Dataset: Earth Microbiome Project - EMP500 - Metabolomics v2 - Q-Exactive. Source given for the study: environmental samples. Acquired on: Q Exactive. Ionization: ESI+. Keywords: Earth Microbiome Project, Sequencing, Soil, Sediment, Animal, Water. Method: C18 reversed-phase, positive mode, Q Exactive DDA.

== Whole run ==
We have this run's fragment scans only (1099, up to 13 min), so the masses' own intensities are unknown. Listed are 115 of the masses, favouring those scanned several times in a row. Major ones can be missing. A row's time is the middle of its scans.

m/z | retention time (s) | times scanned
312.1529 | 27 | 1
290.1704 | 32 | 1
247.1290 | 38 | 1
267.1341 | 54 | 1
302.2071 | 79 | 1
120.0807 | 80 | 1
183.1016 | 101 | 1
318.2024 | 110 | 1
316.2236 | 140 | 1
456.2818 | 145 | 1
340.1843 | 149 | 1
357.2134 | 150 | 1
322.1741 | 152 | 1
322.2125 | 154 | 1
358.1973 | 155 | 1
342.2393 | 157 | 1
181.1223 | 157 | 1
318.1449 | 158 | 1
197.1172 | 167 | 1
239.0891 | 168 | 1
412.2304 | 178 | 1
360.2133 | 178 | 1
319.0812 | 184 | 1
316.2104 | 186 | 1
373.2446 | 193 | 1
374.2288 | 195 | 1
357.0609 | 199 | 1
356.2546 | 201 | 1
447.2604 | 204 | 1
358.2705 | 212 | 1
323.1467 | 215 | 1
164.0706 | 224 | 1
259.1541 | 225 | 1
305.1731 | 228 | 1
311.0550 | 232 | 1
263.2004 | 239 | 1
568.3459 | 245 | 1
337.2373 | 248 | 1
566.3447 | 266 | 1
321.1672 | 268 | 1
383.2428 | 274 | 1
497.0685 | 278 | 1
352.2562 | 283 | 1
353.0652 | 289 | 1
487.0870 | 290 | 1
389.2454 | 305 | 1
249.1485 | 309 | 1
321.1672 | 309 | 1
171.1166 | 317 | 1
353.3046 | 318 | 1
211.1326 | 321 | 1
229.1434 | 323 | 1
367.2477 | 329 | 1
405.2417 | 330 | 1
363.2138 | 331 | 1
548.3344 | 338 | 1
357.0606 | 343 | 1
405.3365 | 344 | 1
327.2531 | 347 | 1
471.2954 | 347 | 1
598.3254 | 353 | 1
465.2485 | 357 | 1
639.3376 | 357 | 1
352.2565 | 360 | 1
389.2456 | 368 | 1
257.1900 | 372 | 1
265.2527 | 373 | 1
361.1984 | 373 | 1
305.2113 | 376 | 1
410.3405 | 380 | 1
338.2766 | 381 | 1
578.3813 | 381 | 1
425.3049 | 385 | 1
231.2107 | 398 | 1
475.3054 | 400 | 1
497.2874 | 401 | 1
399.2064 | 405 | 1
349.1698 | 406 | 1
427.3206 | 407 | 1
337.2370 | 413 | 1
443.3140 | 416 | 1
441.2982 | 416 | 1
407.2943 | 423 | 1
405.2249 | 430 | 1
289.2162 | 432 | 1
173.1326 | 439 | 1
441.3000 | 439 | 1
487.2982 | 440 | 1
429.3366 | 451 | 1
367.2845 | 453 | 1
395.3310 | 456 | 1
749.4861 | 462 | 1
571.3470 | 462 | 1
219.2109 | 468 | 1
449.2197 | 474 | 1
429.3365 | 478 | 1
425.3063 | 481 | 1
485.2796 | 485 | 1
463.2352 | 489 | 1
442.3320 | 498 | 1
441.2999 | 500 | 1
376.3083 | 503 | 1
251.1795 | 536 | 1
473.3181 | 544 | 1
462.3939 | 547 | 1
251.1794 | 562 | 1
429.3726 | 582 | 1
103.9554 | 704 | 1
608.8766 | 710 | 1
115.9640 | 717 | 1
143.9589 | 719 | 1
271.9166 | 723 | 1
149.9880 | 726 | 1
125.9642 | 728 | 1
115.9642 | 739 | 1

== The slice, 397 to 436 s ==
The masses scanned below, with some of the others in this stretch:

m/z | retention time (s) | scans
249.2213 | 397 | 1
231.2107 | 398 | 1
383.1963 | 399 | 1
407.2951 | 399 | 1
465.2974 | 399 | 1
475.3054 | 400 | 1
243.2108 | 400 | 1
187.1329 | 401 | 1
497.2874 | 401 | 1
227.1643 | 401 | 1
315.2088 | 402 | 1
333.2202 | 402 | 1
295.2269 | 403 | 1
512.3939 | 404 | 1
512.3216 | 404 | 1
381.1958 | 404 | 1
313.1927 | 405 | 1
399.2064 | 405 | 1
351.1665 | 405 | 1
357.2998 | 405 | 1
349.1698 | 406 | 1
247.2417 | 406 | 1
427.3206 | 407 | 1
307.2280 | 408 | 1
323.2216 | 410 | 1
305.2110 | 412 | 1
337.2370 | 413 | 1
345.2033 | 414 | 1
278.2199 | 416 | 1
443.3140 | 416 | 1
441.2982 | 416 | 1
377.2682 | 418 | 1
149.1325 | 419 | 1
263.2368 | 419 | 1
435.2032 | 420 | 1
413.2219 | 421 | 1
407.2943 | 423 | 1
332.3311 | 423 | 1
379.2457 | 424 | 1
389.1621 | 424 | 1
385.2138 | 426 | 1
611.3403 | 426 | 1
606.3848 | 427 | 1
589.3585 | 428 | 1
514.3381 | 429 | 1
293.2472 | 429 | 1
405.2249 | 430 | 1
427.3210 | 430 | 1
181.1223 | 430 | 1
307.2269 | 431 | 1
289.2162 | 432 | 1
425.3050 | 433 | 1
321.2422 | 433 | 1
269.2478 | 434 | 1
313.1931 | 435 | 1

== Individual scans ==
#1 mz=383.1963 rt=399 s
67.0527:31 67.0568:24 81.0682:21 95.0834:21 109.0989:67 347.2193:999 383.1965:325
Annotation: Likely formula C19H33ClO4 ([M+Na]+, ion C19H33ClNaO4+).

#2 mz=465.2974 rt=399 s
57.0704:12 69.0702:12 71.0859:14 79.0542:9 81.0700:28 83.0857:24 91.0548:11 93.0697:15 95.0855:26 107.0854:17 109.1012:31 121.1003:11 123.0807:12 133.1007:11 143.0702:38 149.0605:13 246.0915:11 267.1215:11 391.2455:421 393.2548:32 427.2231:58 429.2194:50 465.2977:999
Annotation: Ion formula C28H42NaO4+; adduct and structure open. Another ion of the same compound would help confirm this.

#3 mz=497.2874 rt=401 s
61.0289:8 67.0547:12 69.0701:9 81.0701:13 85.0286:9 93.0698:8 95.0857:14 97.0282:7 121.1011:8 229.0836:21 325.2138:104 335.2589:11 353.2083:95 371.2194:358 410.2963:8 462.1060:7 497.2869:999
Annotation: Assigned product ions: 371.2194 C21H32NaO4+, 325.2138 C20H30NaO2+. Likely formula C28H42O6 ([M+Na]+, ion C28H42NaO6+).

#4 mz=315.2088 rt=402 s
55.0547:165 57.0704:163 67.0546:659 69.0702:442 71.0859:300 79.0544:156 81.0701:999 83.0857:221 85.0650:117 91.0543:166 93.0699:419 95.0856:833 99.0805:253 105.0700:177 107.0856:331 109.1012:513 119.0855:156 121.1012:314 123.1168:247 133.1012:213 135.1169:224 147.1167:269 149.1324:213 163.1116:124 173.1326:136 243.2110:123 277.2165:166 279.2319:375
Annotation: Best ion formula, uncertain: C22H28Na+. Another ion of the same compound would help confirm this.

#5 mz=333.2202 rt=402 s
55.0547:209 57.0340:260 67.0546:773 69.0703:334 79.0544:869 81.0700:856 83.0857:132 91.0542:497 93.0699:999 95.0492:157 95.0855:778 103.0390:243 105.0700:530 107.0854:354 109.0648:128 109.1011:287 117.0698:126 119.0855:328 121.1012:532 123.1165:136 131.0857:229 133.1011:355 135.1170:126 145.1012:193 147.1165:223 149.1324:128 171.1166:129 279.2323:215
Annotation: Small ions: 95.0855 C7H11+, 93.0699 C7H9+, 81.0700 C6H9+, 79.0544 C6H7+, 67.0546 C5H7+. Formula candidates: C16H33N2O3S+, score 0.17; C24H29O+, score 0.13.

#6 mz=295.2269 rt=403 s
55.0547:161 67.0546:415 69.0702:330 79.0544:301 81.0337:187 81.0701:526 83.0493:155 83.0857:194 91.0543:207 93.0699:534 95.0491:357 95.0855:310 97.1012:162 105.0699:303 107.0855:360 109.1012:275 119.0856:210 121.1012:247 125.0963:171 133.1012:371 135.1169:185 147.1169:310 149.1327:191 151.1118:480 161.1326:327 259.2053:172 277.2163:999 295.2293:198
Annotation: Mass differences fit H2O to 277.2163, 2 H2O to 259.2053. Fragments: 277.2163 C18H29O2+, 151.1118 C10H15O+, 93.0699 C7H9+, 81.0701 C6H9+. Likely formula C18H30O3 ([M+H]+, ion C18H31O3+). Likely class: Fatty Acyls.

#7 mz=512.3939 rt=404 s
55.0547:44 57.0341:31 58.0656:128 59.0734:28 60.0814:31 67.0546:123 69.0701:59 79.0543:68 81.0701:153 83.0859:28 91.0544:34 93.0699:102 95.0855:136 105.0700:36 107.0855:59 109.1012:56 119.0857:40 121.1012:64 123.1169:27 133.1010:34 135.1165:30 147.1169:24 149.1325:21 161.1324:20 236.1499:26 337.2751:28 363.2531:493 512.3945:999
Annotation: Likely formula C29H53NO6 ([M+H]+, ion C29H54NO6+). This scan alone may not settle the call.
Possible structures for C29H53NO6 [M+H]+ (probability):
  CCCCCCCCCCCCCC(=O)OCCN1C(C)(C)CC(OC(=O)CCC(=O)O)CC1(C)C (in silico) (0.11)
  other (0.89)

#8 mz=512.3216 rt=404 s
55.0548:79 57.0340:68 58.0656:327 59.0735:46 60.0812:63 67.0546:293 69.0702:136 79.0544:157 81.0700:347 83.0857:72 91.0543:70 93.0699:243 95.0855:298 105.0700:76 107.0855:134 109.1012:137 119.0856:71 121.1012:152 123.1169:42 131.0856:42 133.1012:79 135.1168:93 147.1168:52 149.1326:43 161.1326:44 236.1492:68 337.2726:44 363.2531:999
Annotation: Assigned product ions: 363.2531 C22H35O4+, 95.0855 C7H11+, 81.0700 C6H9+, 67.0546 C5H7+. Ion formula C27H46NO8+; adduct and structure open.

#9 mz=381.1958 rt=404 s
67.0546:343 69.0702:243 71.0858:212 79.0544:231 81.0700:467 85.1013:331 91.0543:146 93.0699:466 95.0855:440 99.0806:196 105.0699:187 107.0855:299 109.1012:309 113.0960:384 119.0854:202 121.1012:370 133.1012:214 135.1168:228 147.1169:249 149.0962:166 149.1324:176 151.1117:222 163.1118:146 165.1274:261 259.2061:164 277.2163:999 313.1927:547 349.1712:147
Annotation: Small ions: 113.0960 C7H13O+, 95.0855 C7H11+, 93.0699 C7H9+, 81.0700 C6H9+, 67.0546 C5H7+.

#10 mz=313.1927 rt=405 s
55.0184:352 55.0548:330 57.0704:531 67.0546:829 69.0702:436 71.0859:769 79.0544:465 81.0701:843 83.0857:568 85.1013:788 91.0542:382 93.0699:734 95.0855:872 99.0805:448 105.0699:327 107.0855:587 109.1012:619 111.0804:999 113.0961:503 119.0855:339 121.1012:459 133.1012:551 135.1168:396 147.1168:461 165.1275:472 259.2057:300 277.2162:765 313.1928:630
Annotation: Best ion formula, uncertain: C22H26Na+. Another ion of the same compound would help confirm this.

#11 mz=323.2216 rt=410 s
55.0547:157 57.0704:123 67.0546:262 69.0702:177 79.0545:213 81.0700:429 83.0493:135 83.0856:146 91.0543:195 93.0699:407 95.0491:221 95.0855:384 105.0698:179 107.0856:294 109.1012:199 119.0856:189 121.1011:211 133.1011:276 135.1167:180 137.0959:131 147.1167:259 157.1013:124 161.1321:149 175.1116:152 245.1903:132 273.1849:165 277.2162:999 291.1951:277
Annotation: Fragment formulas: 277.2162 C18H29O2+, 107.0856 C8H11+, 95.0855 C7H11+, 93.0699 C7H9+, 81.0700 C6H9+, 67.0546 C5H7+. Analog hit: FA 18:3;O | [M+H]+ | delta +27.9949 | +CO. So [M+H]+ of C19H30O4. The link is tentative.

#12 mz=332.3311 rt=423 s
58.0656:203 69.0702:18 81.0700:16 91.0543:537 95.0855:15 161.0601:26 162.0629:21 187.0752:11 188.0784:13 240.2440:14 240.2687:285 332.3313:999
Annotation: Assigned ions: 240.2687 C16H34N+, 91.0543 C7H7+, 58.0656 C3H8N+. Ion formula C23H42N+; adduct and structure open.

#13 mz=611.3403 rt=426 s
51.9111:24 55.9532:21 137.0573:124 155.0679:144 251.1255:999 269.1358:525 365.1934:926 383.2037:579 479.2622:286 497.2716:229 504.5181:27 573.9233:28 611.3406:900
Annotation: Likely formula C30H52O11 ([M+Na]+, ion C30H52NaO11+).
Possible structures for C30H52O11 [M+Na]+ (probability):
  CCC(C)C(O)C(=O)OC(C(=O)OC(C(=O)OC(C(=O)OC(C(=O)O)C(C)CC)C(C)CC)C(C)CC)C(C)CC (in silico) (0.11)
  other (0.89)

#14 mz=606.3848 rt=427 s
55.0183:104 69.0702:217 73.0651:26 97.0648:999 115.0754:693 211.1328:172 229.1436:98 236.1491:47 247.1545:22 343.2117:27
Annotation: Appears at about the same time as scan 13, and together they fit one molecule, C30H52O11, as [M+Na]+ there and [M+NH4]+ here. The ion is then C30H56NO11+.

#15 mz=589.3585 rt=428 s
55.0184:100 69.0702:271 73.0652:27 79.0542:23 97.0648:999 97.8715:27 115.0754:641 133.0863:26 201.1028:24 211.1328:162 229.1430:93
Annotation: Comes out with scan 13, and together they fit one molecule, C30H52O11, as [M+Na]+ there and [M+H]+ here. So this ion is probably C30H53O11+.

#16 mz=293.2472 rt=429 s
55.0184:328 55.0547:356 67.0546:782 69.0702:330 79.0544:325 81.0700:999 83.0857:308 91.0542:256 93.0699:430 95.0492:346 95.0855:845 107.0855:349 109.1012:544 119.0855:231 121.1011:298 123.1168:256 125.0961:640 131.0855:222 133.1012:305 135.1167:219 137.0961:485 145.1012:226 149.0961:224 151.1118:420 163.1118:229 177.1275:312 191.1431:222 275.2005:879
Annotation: Fragment formulas: 95.0855 C7H11+, 81.0700 C6H9+, 67.0546 C5H7+. Ion formula C19H33O2+; adduct and structure open.

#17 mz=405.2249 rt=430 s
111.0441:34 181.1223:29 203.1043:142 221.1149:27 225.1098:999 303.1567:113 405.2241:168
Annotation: Peaks explained: 225.1098 C10H18NaO4+, 203.1043 C11H16NaO2+. Likely formula C21H34O6 ([M+Na]+, ion C21H34NaO6+).

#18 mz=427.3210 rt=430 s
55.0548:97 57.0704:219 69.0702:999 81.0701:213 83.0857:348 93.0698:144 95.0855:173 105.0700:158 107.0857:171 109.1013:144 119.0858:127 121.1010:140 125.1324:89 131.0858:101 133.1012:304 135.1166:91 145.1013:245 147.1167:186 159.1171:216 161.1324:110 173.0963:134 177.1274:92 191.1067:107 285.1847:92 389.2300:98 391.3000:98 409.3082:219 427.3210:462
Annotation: Fragments: 145.1013 C11H13+, 83.0857 C6H11+, 69.0702 C5H9+, 57.0704 C4H9+. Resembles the [M+H]+ spectrum of Ergosterol peroxide (CC(C)C(C)C=CC(C)C1CCC2C1(C)CCC1C23C=CC2(CC(O)CCC12C)OO3, m/z 429.3363); the precursor differs by -H2. So [M+H]+ of C28H42O3. Most simply two fewer hydrogens (one more ring or double bond), position undetermined. The link is tentative.

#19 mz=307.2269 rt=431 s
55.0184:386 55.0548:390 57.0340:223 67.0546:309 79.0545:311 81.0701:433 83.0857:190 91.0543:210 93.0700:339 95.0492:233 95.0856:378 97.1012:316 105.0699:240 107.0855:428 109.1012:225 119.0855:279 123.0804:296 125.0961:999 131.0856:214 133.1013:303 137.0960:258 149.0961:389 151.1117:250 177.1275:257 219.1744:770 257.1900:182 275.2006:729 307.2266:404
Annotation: Fragments: 275.2006 C18H27O2+, 149.0961 C10H13O+, 125.0961 C8H13O+, 107.0855 C8H11+, 81.0701 C6H9+, 55.0548 C4H7+. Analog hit: FA 18:3;O2 | [M+H-H2O]+ | delta +14.0157 | +CH2. Ion formula C19H31O3+. Most simply one more CH2 (methylated form or homolog), position undetermined. The link is tentative.

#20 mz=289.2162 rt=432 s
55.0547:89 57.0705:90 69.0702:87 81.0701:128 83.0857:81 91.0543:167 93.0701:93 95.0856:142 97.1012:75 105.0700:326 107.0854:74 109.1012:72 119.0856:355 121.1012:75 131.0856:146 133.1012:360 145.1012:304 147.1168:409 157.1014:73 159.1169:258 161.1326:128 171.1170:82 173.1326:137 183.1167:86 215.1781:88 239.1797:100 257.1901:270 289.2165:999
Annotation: Peaks explained: 145.1012 C11H13+, 119.0856 C9H11+, 105.0700 C8H9+. Ion formula C19H29O2+; adduct and structure open.

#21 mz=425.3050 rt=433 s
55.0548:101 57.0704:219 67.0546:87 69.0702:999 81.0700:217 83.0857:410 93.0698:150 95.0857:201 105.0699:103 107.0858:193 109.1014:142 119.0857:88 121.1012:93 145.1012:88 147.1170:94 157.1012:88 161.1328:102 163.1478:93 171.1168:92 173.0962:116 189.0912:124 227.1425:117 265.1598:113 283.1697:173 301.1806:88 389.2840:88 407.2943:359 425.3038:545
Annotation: Ion formula C28H41O3+; adduct and structure open.

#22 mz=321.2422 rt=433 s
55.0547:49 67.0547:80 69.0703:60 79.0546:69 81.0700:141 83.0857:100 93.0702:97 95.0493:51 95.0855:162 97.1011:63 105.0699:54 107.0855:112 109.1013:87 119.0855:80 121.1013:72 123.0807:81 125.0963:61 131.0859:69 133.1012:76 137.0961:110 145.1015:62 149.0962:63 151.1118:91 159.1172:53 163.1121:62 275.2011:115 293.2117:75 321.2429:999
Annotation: Fragments: 275.2011 C18H27O2+, 137.0961 C9H13O+, 107.0855 C8H11+, 95.0855 C7H11+, 83.0857 C6H11+, 81.0700 C6H9+. Likely formula C20H32O3 ([M+H]+, ion C20H33O3+).

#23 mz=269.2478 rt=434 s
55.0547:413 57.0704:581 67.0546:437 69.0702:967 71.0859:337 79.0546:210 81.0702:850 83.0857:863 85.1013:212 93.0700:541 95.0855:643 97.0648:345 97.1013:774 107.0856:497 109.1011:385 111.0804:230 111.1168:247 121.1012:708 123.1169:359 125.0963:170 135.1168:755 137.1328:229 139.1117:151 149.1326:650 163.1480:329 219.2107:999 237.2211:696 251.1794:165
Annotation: Assigned product ions: 237.2211 C16H29O+, 219.2107 C16H27+, 97.1013 C7H13+, 83.0857 C6H11+, 81.0702 C6H9+, 69.0702 C5H9+. Ion formula C17H33O2+; adduct and structure open.
Possible structures for C17H34O3 [M+H-H2O]+ (probability):
  methyl 7-hydroxyhexadecanoate, CCCCCCCCCC(O)CCCCCC(=O)OC (0.07)
  methyl 10-hydroxyhexadecanoate, CCCCCCC(O)CCCCCCCCC(=O)OC (0.07)
  methyl 8-hydroxyhexadecanoate, CCCCCCCCC(O)CCCCCCC(=O)OC (0.06)
  methyl 6-hydroxyhexadecanoate, CCCCCCCCCCC(O)CCCCC(=O)OC (0.05)
  methyl 9-hydroxyhexadecanoate, CCCCCCCC(O)CCCCCCCC(=O)OC (0.03)
  other (0.72)

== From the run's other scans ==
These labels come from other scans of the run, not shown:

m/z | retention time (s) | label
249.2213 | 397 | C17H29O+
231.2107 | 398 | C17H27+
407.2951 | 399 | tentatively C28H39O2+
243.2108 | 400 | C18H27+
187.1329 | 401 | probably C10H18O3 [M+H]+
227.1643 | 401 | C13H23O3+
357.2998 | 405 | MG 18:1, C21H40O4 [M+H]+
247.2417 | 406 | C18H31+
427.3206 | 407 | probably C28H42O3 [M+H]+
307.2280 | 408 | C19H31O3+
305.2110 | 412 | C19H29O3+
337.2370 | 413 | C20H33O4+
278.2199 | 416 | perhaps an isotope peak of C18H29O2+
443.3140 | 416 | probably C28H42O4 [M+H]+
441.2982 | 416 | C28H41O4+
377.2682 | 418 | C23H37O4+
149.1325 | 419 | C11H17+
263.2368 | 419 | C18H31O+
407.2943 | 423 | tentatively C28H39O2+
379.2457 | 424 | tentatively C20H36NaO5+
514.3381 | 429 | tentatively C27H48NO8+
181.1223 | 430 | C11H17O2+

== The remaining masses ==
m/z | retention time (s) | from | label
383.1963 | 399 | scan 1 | probably C19H33ClO4 [M+Na]+
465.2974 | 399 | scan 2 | probably C28H42NaO4+
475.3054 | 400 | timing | probably [M+H]+ of the molecule that gives 497.2874 (C28H42O6)
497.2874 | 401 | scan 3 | probably C28H42O6 [M+Na]+
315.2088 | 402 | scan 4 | tentatively C22H28Na+
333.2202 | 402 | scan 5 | unlabelled
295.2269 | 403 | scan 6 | probably C18H30O3 [M+H]+
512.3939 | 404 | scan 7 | probably C29H53NO6 [M+H]+
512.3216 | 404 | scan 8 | C27H46NO8+
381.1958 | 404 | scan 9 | unlabelled
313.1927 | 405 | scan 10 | tentatively C22H26Na+
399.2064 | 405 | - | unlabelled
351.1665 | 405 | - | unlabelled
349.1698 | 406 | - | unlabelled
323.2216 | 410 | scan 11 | probably C19H30O4 [M+H]+
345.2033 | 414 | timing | probably [M+Na]+ of the molecule that gives 323.2216 (C19H30O4)
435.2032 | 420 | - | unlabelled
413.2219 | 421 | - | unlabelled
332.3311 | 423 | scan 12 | C23H42N+
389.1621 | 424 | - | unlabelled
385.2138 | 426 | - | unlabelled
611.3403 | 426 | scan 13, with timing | probably [M+Na]+ of the molecule that gives 606.3848 (C30H52O11)
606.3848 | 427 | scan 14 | probably C30H52O11 [M+NH4]+
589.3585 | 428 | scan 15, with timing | probably [M+H]+ of the molecule that gives 606.3848 (C30H52O11)
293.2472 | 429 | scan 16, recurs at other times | C19H33O2+ (perhaps background, or a peak's tail)
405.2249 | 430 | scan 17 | probably C21H34O6 [M+Na]+
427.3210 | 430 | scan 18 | probably C28H42O3 [M+H]+
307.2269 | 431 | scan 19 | C19H31O3+
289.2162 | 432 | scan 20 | C19H29O2+
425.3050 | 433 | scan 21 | C28H41O3+
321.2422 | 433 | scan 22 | probably C20H32O3 [M+H]+
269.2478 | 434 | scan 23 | C17H33O2+
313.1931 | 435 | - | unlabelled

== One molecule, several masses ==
- At 401 s, 2 masses probably come from one molecule, C28H42O6: 497.2874 [M+Na]+ and 475.3054 [M+H]+.
- At 410 s, 2 masses probably come from one molecule, C19H30O4: 323.2216 [M+H]+ and 345.2033 [M+Na]+.
- At 427 s, 3 masses probably come from one molecule, C30H52O11: 606.3848 [M+NH4]+, 589.3585 [M+H]+ and 611.3403 [M+Na]+.